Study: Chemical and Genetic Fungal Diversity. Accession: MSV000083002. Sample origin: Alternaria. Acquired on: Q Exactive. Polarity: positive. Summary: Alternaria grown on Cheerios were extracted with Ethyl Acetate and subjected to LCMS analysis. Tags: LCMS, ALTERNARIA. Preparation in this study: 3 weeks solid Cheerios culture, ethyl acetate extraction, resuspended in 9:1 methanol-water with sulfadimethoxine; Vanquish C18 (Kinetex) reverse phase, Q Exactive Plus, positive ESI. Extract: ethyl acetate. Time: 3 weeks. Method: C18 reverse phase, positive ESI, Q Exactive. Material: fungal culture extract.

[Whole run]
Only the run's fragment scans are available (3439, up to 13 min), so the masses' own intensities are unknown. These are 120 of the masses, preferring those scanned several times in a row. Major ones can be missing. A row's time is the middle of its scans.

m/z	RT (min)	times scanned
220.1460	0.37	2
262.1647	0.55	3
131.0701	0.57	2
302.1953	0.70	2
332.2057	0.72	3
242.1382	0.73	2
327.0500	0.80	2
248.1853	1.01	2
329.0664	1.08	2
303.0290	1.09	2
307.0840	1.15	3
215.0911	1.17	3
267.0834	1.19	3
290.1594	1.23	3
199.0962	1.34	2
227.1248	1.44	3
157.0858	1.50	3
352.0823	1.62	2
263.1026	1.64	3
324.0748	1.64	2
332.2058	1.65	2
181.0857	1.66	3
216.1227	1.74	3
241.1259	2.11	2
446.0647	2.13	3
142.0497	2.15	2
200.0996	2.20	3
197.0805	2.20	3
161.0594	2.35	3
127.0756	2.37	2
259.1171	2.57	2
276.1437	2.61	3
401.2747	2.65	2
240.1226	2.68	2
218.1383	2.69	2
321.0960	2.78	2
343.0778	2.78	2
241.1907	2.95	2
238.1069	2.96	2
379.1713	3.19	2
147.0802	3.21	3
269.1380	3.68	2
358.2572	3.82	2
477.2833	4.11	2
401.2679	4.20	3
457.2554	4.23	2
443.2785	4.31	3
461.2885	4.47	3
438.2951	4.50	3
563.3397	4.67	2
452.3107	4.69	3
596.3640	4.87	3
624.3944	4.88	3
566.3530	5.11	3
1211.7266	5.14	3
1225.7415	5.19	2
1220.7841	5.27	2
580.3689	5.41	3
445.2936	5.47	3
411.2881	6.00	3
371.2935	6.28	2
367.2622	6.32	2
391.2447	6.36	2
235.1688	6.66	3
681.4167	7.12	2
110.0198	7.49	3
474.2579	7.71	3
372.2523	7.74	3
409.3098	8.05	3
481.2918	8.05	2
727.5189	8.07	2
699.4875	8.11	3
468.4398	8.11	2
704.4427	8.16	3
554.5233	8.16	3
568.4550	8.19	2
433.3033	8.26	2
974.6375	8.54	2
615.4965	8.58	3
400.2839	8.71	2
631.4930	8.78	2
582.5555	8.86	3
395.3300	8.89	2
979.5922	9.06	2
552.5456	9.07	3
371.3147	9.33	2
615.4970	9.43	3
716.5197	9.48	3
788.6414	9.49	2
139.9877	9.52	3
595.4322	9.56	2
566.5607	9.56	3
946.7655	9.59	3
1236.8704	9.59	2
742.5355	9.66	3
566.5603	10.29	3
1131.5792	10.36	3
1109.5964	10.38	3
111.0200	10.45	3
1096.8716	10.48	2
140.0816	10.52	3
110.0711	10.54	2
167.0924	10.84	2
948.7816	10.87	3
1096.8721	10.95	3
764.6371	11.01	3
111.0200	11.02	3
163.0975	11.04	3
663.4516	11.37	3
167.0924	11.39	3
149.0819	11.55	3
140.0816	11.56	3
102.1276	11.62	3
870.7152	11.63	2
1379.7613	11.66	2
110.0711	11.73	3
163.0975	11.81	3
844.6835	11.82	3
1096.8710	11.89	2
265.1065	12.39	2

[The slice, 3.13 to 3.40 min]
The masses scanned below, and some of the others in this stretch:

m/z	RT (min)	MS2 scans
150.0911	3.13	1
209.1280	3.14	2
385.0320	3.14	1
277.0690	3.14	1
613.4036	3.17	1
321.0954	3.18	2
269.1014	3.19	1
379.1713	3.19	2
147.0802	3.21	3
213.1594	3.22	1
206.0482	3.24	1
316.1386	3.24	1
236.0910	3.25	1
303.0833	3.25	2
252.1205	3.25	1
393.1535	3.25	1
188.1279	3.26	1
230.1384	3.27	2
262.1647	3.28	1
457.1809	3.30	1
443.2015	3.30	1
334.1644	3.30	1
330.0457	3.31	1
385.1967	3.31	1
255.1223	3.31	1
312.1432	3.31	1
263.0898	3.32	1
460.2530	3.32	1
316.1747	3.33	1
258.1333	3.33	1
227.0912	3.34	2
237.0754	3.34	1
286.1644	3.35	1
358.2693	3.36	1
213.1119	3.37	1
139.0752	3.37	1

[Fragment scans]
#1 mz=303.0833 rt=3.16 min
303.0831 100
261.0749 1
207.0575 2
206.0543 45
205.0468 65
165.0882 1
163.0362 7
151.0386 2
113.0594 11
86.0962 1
Ion C14H16NaO6+, likely [M+Na]+ of C14H16O6; structure open.
Peak formulas, by exact mass:
  113.0594 C6H9O2+
  163.0362 C7H8NaO3+
  205.0468 C9H10NaO4+ (C5H6O2 lost)
  206.0543 C9H11NaO4+•
  303.0831 C14H16NaO6+ precursor
Structure candidates for C14H16O6 [M+Na]+, most likely first:
  COc1cc(C(C)(O)C2OC(=O)C=C2C)oc(=O)c1C (in silico), p=14%
  COC1=CC(=O)OC2(C)C1C1C(OC)=CC(=O)OC12C, p=4%
  none of these, p=82%

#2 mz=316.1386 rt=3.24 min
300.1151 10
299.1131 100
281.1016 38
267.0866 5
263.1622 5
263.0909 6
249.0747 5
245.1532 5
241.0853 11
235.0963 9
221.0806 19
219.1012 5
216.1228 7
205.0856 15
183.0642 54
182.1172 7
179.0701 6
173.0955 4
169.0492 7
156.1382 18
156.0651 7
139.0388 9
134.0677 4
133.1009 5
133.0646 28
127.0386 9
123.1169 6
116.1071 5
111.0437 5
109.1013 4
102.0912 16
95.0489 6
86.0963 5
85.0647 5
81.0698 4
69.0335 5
Ion C14H22NO7+, likely [M+NH4]+ of C14H18O7; structure open.
Peak formulas, by exact mass:
  69.0335 C4H5O+
  81.0698 C6H9+
  85.0647 C5H9O+
  95.0489 C6H7O+
  109.1013 C8H13+
  111.0437 C6H7O2+
  123.1169 C9H15+
  127.0386 C6H7O3+
  133.0646 C9H9O+
  133.1009 C10H13+
  139.0388 C7H7O3+
  156.0651 C7H10NO3+
  156.1382 C9H18NO+
  169.0492 C8H9O4+
  173.0955 C12H13O+
  179.0701 C10H11O3+
  182.1172 C10H16NO2+
  183.0642 C9H11O4+
  205.0856 C12H13O3+
  216.1228 C10H18NO4+
  219.1012 C13H15O3+
  221.0806 C12H13O4+
  235.0963 C13H15O4+
  249.0747 C13H13O5+
  263.0909 C14H15O5+ (2 H2O + NH3 lost)
  267.0866 C13H15O6+
  281.1016 C14H17O6+ (H2O + NH3 lost)
  299.1131 C14H19O7+ (NH3 lost)

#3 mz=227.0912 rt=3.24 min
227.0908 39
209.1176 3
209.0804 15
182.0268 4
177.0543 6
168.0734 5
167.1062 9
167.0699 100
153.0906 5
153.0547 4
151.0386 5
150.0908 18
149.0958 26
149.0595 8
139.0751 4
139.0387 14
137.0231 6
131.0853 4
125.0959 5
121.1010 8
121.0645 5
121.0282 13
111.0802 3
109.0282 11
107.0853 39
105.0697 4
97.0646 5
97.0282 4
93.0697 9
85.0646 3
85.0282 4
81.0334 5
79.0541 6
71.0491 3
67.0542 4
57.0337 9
Ion C11H15O5+, likely [M+H]+ of C11H14O5; structure open.
Peak formulas, by exact mass:
  57.0337 C3H5O+
  79.0541 C6H7+
  81.0334 C5H5O+
  85.0282 C4H5O2+
  93.0697 C7H9+
  97.0282 C5H5O2+
  97.0646 C6H9O+
  105.0697 C8H9+
  107.0853 C8H11+
  109.0282 C6H5O2+
  121.0282 C7H5O2+
  121.0645 C8H9O+
  121.1010 C9H13+
  125.0959 C8H13O+
  131.0853 C10H11+ (CH4O5 lost)
  137.0231 C7H5O3+ (C4H10O2 lost)
  139.0387 C7H7O3+ (C4H8O2 lost)
  139.0751 C8H11O2+ (C3H4O3 lost)
  149.0595 C9H9O2+ (C2H6O3 lost)
  149.0958 C10H13O+ (CH2O4 lost)
  151.0386 C8H7O3+ (C3H8O2 lost)
  153.0547 C8H9O3+ (C3H6O2 lost)
  153.0906 C9H13O2+ (C2H2O3 lost)
  167.0699 C9H11O3+ (C2H4O2 lost)
  177.0543 C10H9O3+
  209.0804 C11H13O4+ (H2O lost)
  227.0908 C11H15O5+ precursor
Structure candidates for C11H14O5 [M+H]+, most likely first:
  Sarracenin, COC(=O)C1=COC2OC3CC1C2C(C)O3, p=10%
  none of these, p=90%

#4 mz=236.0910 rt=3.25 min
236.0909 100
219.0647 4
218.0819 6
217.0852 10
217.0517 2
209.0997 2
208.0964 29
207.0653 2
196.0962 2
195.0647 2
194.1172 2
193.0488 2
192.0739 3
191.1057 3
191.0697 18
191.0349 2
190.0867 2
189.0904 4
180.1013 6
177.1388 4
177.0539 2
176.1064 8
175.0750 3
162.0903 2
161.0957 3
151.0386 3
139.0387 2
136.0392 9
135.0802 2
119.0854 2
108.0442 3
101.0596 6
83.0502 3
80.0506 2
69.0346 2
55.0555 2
Composition C12H14NO4+; not identified further.
Peak formulas, by exact mass:
  101.0596 C5H9O2+
  108.0442 C6H6NO+
  119.0854 C9H11+
  135.0802 C9H11O+
  136.0392 C7H6NO2+
  139.0387 C7H7O3+ (C5H7NO lost)
  151.0386 C8H7O3+ (C4H7NO lost)
  161.0957 C11H13O+ (CHNO3 lost)
  162.0903 C10H12NO+ (C2H2O3 lost)
  175.0750 C11H11O2+ (CH3NO2 lost)
  177.0539 C10H9O3+ (C2H5NO lost)
  180.1013 C10H14NO2+ (C2O2 lost)
  190.0867 C11H12NO2+ (CH2O2 lost)
  191.0697 C11H11O3+ (CH3NO lost)
  193.0488 C10H9O4+ (C2H5N lost)
  195.0647 C10H11O4+ (C2H3N lost)
  207.0653 C11H11O4+ (CH3N lost)
  208.0964 C11H14NO3+ (CO lost)
  219.0647 C12H11O4+ (NH3 lost)
  236.0909 C12H14NO4+ precursor

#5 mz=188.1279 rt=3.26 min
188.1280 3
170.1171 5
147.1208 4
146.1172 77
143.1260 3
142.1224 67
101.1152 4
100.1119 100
Ion C9H18NO3+, likely [M+H]+ of C9H17NO3; structure open. Class: Carboxylic acids and derivatives.
Peak formulas, by exact mass:
  100.1119 C6H14N+ (C3H4O3 lost)
  142.1224 C8H16NO+ (CH2O2 lost)
  146.1172 C7H16NO2+ (C2H2O lost)
  170.1171 C9H16NO2+ (H2O lost)
  188.1280 C9H18NO3+ precursor
Structure candidates for C9H17NO3 [M+H]+, most likely first:
  2-acetamidoheptanoic acid, CCCCCC(NC(C)=O)C(=O)O, p=32%
  none of these, p=68%

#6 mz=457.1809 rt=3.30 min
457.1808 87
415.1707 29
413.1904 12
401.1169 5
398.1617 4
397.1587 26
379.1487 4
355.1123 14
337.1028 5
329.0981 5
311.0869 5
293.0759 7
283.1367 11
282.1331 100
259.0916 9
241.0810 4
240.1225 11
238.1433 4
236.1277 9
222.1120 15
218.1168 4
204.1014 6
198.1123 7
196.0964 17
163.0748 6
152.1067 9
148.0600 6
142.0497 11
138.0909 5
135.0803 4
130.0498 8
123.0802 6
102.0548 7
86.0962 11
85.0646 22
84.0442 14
Ion C20H29N2O10+, likely [M+H]+ of C20H28N2O10; structure open.
Peak formulas, by exact mass:
  84.0442 C4H6NO+
  85.0646 C5H9O+
  86.0962 C5H12N+
  102.0548 C4H8NO2+
  123.0802 C8H11O+
  130.0498 C5H8NO3+
  135.0803 C9H11O+
  138.0909 C8H12NO+
  142.0497 C6H8NO3+
  148.0600 C5H10NO4+
  152.1067 C9H14NO+
  163.0748 C10H11O2+
  196.0964 C10H14NO3+
  198.1123 C10H16NO3+
  204.1014 C12H14NO2+
  218.1168 C13H16NO2+
  222.1120 C12H16NO3+
  236.1277 C13H18NO3+
  240.1225 C12H18NO4+
  241.0810 C10H13N2O5+
  259.0916 C10H15N2O6+
  282.1331 C14H20NO5+
  293.0759 C13H13N2O6+
  311.0869 C13H15N2O7+
  329.0981 C13H17N2O8+
  337.1028 C15H17N2O7+
  355.1123 C15H19N2O8+
  379.1487 C18H23N2O7+ (C2H6O3 lost)
  397.1587 C18H25N2O8+ (C2H4O2 lost)
  401.1169 C16H21N2O10+ (C4H8 lost)
  413.1904 C19H29N2O8+ (CO2 lost)
  415.1707 C18H27N2O9+ (C2H2O lost)
  457.1808 C20H29N2O10+ precursor

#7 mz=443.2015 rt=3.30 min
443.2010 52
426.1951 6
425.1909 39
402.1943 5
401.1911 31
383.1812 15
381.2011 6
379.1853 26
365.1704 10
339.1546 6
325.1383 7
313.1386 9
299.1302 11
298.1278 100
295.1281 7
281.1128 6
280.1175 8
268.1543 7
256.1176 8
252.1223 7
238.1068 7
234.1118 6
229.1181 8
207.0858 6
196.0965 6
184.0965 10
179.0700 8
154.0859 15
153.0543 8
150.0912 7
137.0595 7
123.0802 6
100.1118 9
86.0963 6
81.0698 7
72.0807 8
Ion C20H31N2O9+, likely [M+H]+ of C20H30N2O9; structure open. Class: Carboxylic acids and derivatives.
Peak formulas, by exact mass:
  72.0807 C4H10N+
  81.0698 C6H9+
  86.0963 C5H12N+
  100.1118 C6H14N+
  123.0802 C8H11O+
  137.0595 C8H9O2+
  150.0912 C9H12NO+
  153.0543 C8H9O3+
  154.0859 C8H12NO2+
  179.0700 C10H11O3+
  184.0965 C9H14NO3+
  196.0965 C10H14NO3+
  207.0858 C8H15O6+
  229.1181 C10H17N2O4+
  234.1118 C13H16NO3+
  238.1068 C12H16NO4+
  252.1223 C13H18NO4+
  256.1176 C12H18NO5+
  268.1543 C14H22NO4+
  280.1175 C14H18NO5+
  281.1128 C13H17N2O5+
  295.1281 C14H19N2O5+
  298.1278 C14H20NO6+
  313.1386 C14H21N2O6+
  325.1383 C15H21N2O6+
  339.1546 C16H23N2O6+
  365.1704 C18H25N2O6+ (C2H6O3 lost)
  379.1853 C19H27N2O6+ (CH2O2 + H2O lost)
  381.2011 C19H29N2O6+ (CH2O3 lost)
  383.1812 C18H27N2O7+ (C2H4O2 lost)
  401.1911 C18H29N2O8+ (C2H2O lost)
  425.1909 C20H29N2O8+ (H2O lost)
  443.2010 C20H31N2O9+ precursor

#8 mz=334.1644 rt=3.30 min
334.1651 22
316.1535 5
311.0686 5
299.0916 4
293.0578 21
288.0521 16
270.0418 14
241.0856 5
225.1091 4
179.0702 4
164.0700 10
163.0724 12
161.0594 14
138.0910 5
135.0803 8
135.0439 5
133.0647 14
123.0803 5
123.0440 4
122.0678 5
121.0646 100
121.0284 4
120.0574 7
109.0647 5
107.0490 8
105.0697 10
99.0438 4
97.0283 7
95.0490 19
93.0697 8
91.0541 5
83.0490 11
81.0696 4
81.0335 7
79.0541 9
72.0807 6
Ion C18H24NO5+, likely [M+H]+ of C18H23NO5; structure open.
Peak formulas, by exact mass:
  72.0807 C4H10N+
  79.0541 C6H7+
  81.0335 C5H5O+
  81.0696 C6H9+
  83.0490 C5H7O+
  91.0541 C7H7+
  93.0697 C7H9+
  95.0490 C6H7O+
  97.0283 C5H5O2+
  105.0697 C8H9+
  107.0490 C7H7O+
  109.0647 C7H9O+
  121.0646 C8H9O+
  123.0440 C7H7O2+
  123.0803 C8H11O+
  133.0647 C9H9O+
  135.0439 C8H7O2+
  135.0803 C9H11O+
  138.0910 C8H12NO+
  161.0594 C10H9O2+
  164.0700 C9H10NO2+
  241.0856 C15H13O3+
  316.1535 C18H22NO4+ (H2O lost)
  334.1651 C18H24NO5+ precursor

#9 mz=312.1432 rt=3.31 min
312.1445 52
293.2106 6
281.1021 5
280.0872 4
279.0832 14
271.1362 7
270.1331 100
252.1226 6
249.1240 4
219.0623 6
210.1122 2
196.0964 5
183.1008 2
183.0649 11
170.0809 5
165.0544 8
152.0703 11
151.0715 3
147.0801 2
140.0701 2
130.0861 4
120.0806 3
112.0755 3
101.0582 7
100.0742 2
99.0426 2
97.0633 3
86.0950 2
Composition C15H22NO6+; not identified further.
Peak formulas, by exact mass:
  152.0703 C8H10NO2+
  165.0544 C9H9O3+
  170.0809 C8H12NO3+
  183.0649 C9H11O4+
  196.0964 C10H14NO3+
  252.1226 C13H18NO4+ (C2H4O2 lost)
  270.1331 C13H20NO5+ (C2H2O lost)
  281.1021 C14H17O6+ (CH5N lost)
  312.1445 C15H22NO6+ precursor

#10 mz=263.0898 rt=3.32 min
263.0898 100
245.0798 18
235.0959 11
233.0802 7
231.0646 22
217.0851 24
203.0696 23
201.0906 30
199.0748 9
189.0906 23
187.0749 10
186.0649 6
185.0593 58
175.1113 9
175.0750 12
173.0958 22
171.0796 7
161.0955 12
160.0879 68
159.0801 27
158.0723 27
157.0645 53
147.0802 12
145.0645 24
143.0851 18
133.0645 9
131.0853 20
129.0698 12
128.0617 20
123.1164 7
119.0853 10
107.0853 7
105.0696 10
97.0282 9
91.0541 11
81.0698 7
Composition C14H15O5+; not identified further.
Peak formulas, by exact mass:
  81.0698 C6H9+
  91.0541 C7H7+
  97.0282 C5H5O2+
  105.0696 C8H9+
  107.0853 C8H11+
  119.0853 C9H11+
  128.0617 C10H8+•
  129.0698 C10H9+
  131.0853 C10H11+
  133.0645 C9H9O+
  143.0851 C11H11+
  145.0645 C10H9O+
  147.0802 C10H11O+
  157.0645 C11H9O+
  158.0723 C11H10O+•
  159.0801 C11H11O+
  160.0879 C11H12O+•
  161.0955 C11H13O+
  171.0796 C12H11O+ (C2H4O4 lost)
  173.0958 C12H13O+ (C2H2O4 lost)
  175.0750 C11H11O2+ (C3H4O3 lost)
  175.1113 C12H15O+ (C2O4 lost)
  185.0593 C12H9O2+ (C2H6O3 lost)
  187.0749 C12H11O2+ (C2H4O3 lost)
  189.0906 C12H13O2+ (C2H2O3 lost)
  199.0748 C13H11O2+ (CH2O2 + H2O lost)
  201.0906 C13H13O2+ (CH2O3 lost)
  203.0696 C12H11O3+ (C2H4O2 lost)
  217.0851 C13H13O3+ (CH2O2 lost)
  231.0646 C13H11O4+ (CH4O lost)
  233.0802 C13H13O4+ (CH2O lost)
  235.0959 C13H15O4+ (CO lost)
  245.0798 C14H13O4+ (H2O lost)
  263.0898 C14H15O5+ precursor

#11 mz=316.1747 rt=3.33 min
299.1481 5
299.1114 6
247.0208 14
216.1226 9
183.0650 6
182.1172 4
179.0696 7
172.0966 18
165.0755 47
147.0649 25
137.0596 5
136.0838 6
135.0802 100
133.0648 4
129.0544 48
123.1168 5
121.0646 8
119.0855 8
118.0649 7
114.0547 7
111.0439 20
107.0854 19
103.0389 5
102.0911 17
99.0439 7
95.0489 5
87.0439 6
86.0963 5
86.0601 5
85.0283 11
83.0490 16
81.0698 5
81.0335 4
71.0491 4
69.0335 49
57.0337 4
Composition C15H26NO6+; not identified further.
Peak formulas, by exact mass:
  57.0337 C3H5O+
  69.0335 C4H5O+
  71.0491 C4H7O+
  81.0335 C5H5O+
  81.0698 C6H9+
  83.0490 C5H7O+
  85.0283 C4H5O2+
  87.0439 C4H7O2+
  95.0489 C6H7O+
  99.0439 C5H7O2+
  103.0389 C4H7O3+
  107.0854 C8H11+
  111.0439 C6H7O2+
  119.0855 C9H11+
  121.0646 C8H9O+
  123.1168 C9H15+
  129.0544 C6H9O3+
  133.0648 C9H9O+
  135.0802 C9H11O+
  137.0596 C8H9O2+
  147.0649 C6H11O4+
  165.0755 C6H13O5+
  172.0966 C8H14NO3+
  182.1172 C10H16NO2+
  183.0650 C9H11O4+
  216.1226 C10H18NO4+
  299.1481 C15H23O6+ (NH3 lost)

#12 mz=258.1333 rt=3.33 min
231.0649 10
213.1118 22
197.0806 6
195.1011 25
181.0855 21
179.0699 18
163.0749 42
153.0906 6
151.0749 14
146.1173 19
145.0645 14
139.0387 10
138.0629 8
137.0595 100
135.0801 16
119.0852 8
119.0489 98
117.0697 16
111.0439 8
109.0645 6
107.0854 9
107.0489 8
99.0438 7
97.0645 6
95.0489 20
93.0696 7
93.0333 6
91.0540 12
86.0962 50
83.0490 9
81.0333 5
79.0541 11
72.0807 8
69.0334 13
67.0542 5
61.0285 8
Composition C12H20NO5+; not identified further.
Peak formulas, by exact mass:
  61.0285 C2H5O2+
  67.0542 C5H7+
  69.0334 C4H5O+
  79.0541 C6H7+
  81.0333 C5H5O+
  83.0490 C5H7O+
  91.0540 C7H7+
  93.0333 C6H5O+
  93.0696 C7H9+
  95.0489 C6H7O+
  97.0645 C6H9O+
  99.0438 C5H7O2+
  107.0489 C7H7O+
  107.0854 C8H11+
  109.0645 C7H9O+
  111.0439 C6H7O2+
  117.0697 C9H9+
  119.0489 C8H7O+
  119.0852 C9H11+
  135.0801 C9H11O+
  137.0595 C8H9O2+
  139.0387 C7H7O3+
  145.0645 C10H9O+
  151.0749 C9H11O2+
  153.0906 C9H13O2+
  163.0749 C10H11O2+
  179.0699 C10H11O3+
  181.0855 C10H13O3+ (C2H7NO2 lost)
  195.1011 C11H15O3+ (CH5NO2 lost)
  197.0806 C10H13O4+ (C2H7NO lost)
  213.1118 C11H17O4+ (CH3NO lost)

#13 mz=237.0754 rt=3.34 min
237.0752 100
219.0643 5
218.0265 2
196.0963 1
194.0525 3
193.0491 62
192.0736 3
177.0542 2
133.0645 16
Ion C12H13O5+, likely [M+H]+ of C12H12O5; structure open.
Peak formulas, by exact mass:
  133.0645 C9H9O+
  193.0491 C10H9O4+ (C2H4O lost)
  219.0643 C12H11O4+ (H2O lost)
  237.0752 C12H13O5+ precursor

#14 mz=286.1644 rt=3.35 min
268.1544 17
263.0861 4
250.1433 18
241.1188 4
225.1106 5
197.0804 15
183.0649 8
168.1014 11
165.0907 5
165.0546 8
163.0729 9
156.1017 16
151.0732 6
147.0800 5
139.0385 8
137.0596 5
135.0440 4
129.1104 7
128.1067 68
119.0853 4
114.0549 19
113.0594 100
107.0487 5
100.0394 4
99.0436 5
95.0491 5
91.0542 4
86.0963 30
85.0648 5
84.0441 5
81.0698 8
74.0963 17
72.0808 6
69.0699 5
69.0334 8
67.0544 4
Ion C14H24NO5+, likely [M+H]+ of C14H23NO5; structure open.
Peak formulas, by exact mass:
  67.0544 C5H7+
  69.0334 C4H5O+
  69.0699 C5H9+
  72.0808 C4H10N+
  74.0963 C4H12N+
  81.0698 C6H9+
  84.0441 C4H6NO+
  85.0648 C5H9O+
  86.0963 C5H12N+
  91.0542 C7H7+
  95.0491 C6H7O+
  99.0436 C5H7O2+
  100.0394 C4H6NO2+
  107.0487 C7H7O+
  113.0594 C6H9O2+
  114.0549 C5H8NO2+
  119.0853 C9H11+
  128.1067 C7H14NO+
  135.0440 C8H7O2+
  137.0596 C8H9O2+
  139.0385 C7H7O3+
  147.0800 C10H11O+
  156.1017 C8H14NO2+
  165.0907 C10H13O2+
  168.1014 C9H14NO2+
  183.0649 C9H11O4+
  197.0804 C10H13O4+ (C4H11NO lost)
  250.1433 C14H20NO3+ (2 H2O lost)
  268.1544 C14H22NO4+ (H2O lost)

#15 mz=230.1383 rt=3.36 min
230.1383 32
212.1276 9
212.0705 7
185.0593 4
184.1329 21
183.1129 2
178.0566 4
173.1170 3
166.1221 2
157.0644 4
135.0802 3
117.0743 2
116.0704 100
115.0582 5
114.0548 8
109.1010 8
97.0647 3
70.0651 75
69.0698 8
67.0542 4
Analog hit: 3-hydroxydecanoyl proline | CCCCCCCC(O)CC(=O)N1CCCC1C(=O)O | [M+H]+ | delta -56.0626 | -C4H8. Ion C11H20NO4+, neutral C11H19NO4. Probably C4H8 fewer (shorter chain); the site is not known. Treat the relationship as a lead only.
Peak formulas, by exact mass:
  67.0542 C5H7+
  69.0698 C5H9+
  70.0651 C4H8N+
  97.0647 C6H9O+
  114.0548 C5H8NO2+
  116.0704 C5H10NO2+
  166.1221 C10H16NO+ (CH2O2 + H2O lost)
  184.1329 C10H18NO2+ (CH2O2 lost)
  212.1276 C11H18NO3+ (H2O lost)
  230.1383 C11H20NO4+ precursor

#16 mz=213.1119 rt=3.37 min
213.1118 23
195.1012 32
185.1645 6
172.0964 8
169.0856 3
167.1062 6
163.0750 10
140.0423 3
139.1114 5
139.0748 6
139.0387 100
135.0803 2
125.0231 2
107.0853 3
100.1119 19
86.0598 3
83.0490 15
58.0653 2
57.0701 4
Composition C11H17O4+; not identified further.
Peak formulas, by exact mass:
  57.0701 C4H9+
  83.0490 C5H7O+
  139.0387 C7H7O3+ (C4H10O lost)
  139.0748 C8H11O2+ (C3H6O2 lost)
  139.1114 C9H15O+ (C2H2O3 lost)
  163.0750 C10H11O2+
  167.1062 C10H15O2+ (CH2O2 lost)
  195.1012 C11H15O3+ (H2O lost)
  213.1118 C11H17O4+ precursor

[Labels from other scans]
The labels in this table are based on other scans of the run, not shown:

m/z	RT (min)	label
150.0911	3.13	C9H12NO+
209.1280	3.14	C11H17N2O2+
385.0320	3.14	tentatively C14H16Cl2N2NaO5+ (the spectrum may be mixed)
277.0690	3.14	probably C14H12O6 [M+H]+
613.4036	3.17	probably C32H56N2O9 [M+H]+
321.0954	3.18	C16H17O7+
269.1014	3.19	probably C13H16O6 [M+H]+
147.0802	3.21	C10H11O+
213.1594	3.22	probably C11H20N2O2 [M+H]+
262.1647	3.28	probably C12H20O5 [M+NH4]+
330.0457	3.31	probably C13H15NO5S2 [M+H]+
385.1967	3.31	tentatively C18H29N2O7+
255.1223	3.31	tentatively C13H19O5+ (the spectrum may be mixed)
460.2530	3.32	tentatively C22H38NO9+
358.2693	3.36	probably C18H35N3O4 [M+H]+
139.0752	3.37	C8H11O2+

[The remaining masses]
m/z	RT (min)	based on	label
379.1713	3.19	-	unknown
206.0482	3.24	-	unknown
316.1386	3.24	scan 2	probably C14H18O7 [M+NH4]+
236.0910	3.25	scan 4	C12H14NO4+
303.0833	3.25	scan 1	probably C14H16O6 [M+Na]+
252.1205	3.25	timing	probably [M+Na]+ of the molecule that gives 230.1384 (C11H19NO4)
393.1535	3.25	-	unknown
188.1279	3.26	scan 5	probably C9H17NO3 [M+H]+
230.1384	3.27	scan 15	probably C11H19NO4 [M+H]+
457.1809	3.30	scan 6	probably C20H28N2O10 [M+H]+
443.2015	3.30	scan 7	probably C20H30N2O9 [M+H]+
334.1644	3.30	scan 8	probably C18H23NO5 [M+H]+
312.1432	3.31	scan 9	C15H22NO6+
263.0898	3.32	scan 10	C14H15O5+
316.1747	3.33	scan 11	C15H26NO6+
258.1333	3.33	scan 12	C12H20NO5+
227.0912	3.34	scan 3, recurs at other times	probably C11H14O5 [M+H]+ (perhaps background, or a peak's tail)
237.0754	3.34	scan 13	probably C12H12O5 [M+H]+
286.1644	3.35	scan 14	probably C14H23NO5 [M+H]+
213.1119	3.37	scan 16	C11H17O4+

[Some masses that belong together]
- At 3.27 min, 2 masses probably come from one molecule, C11H19NO4: 230.1384 [M+H]+ and 252.1205 [M+Na]+.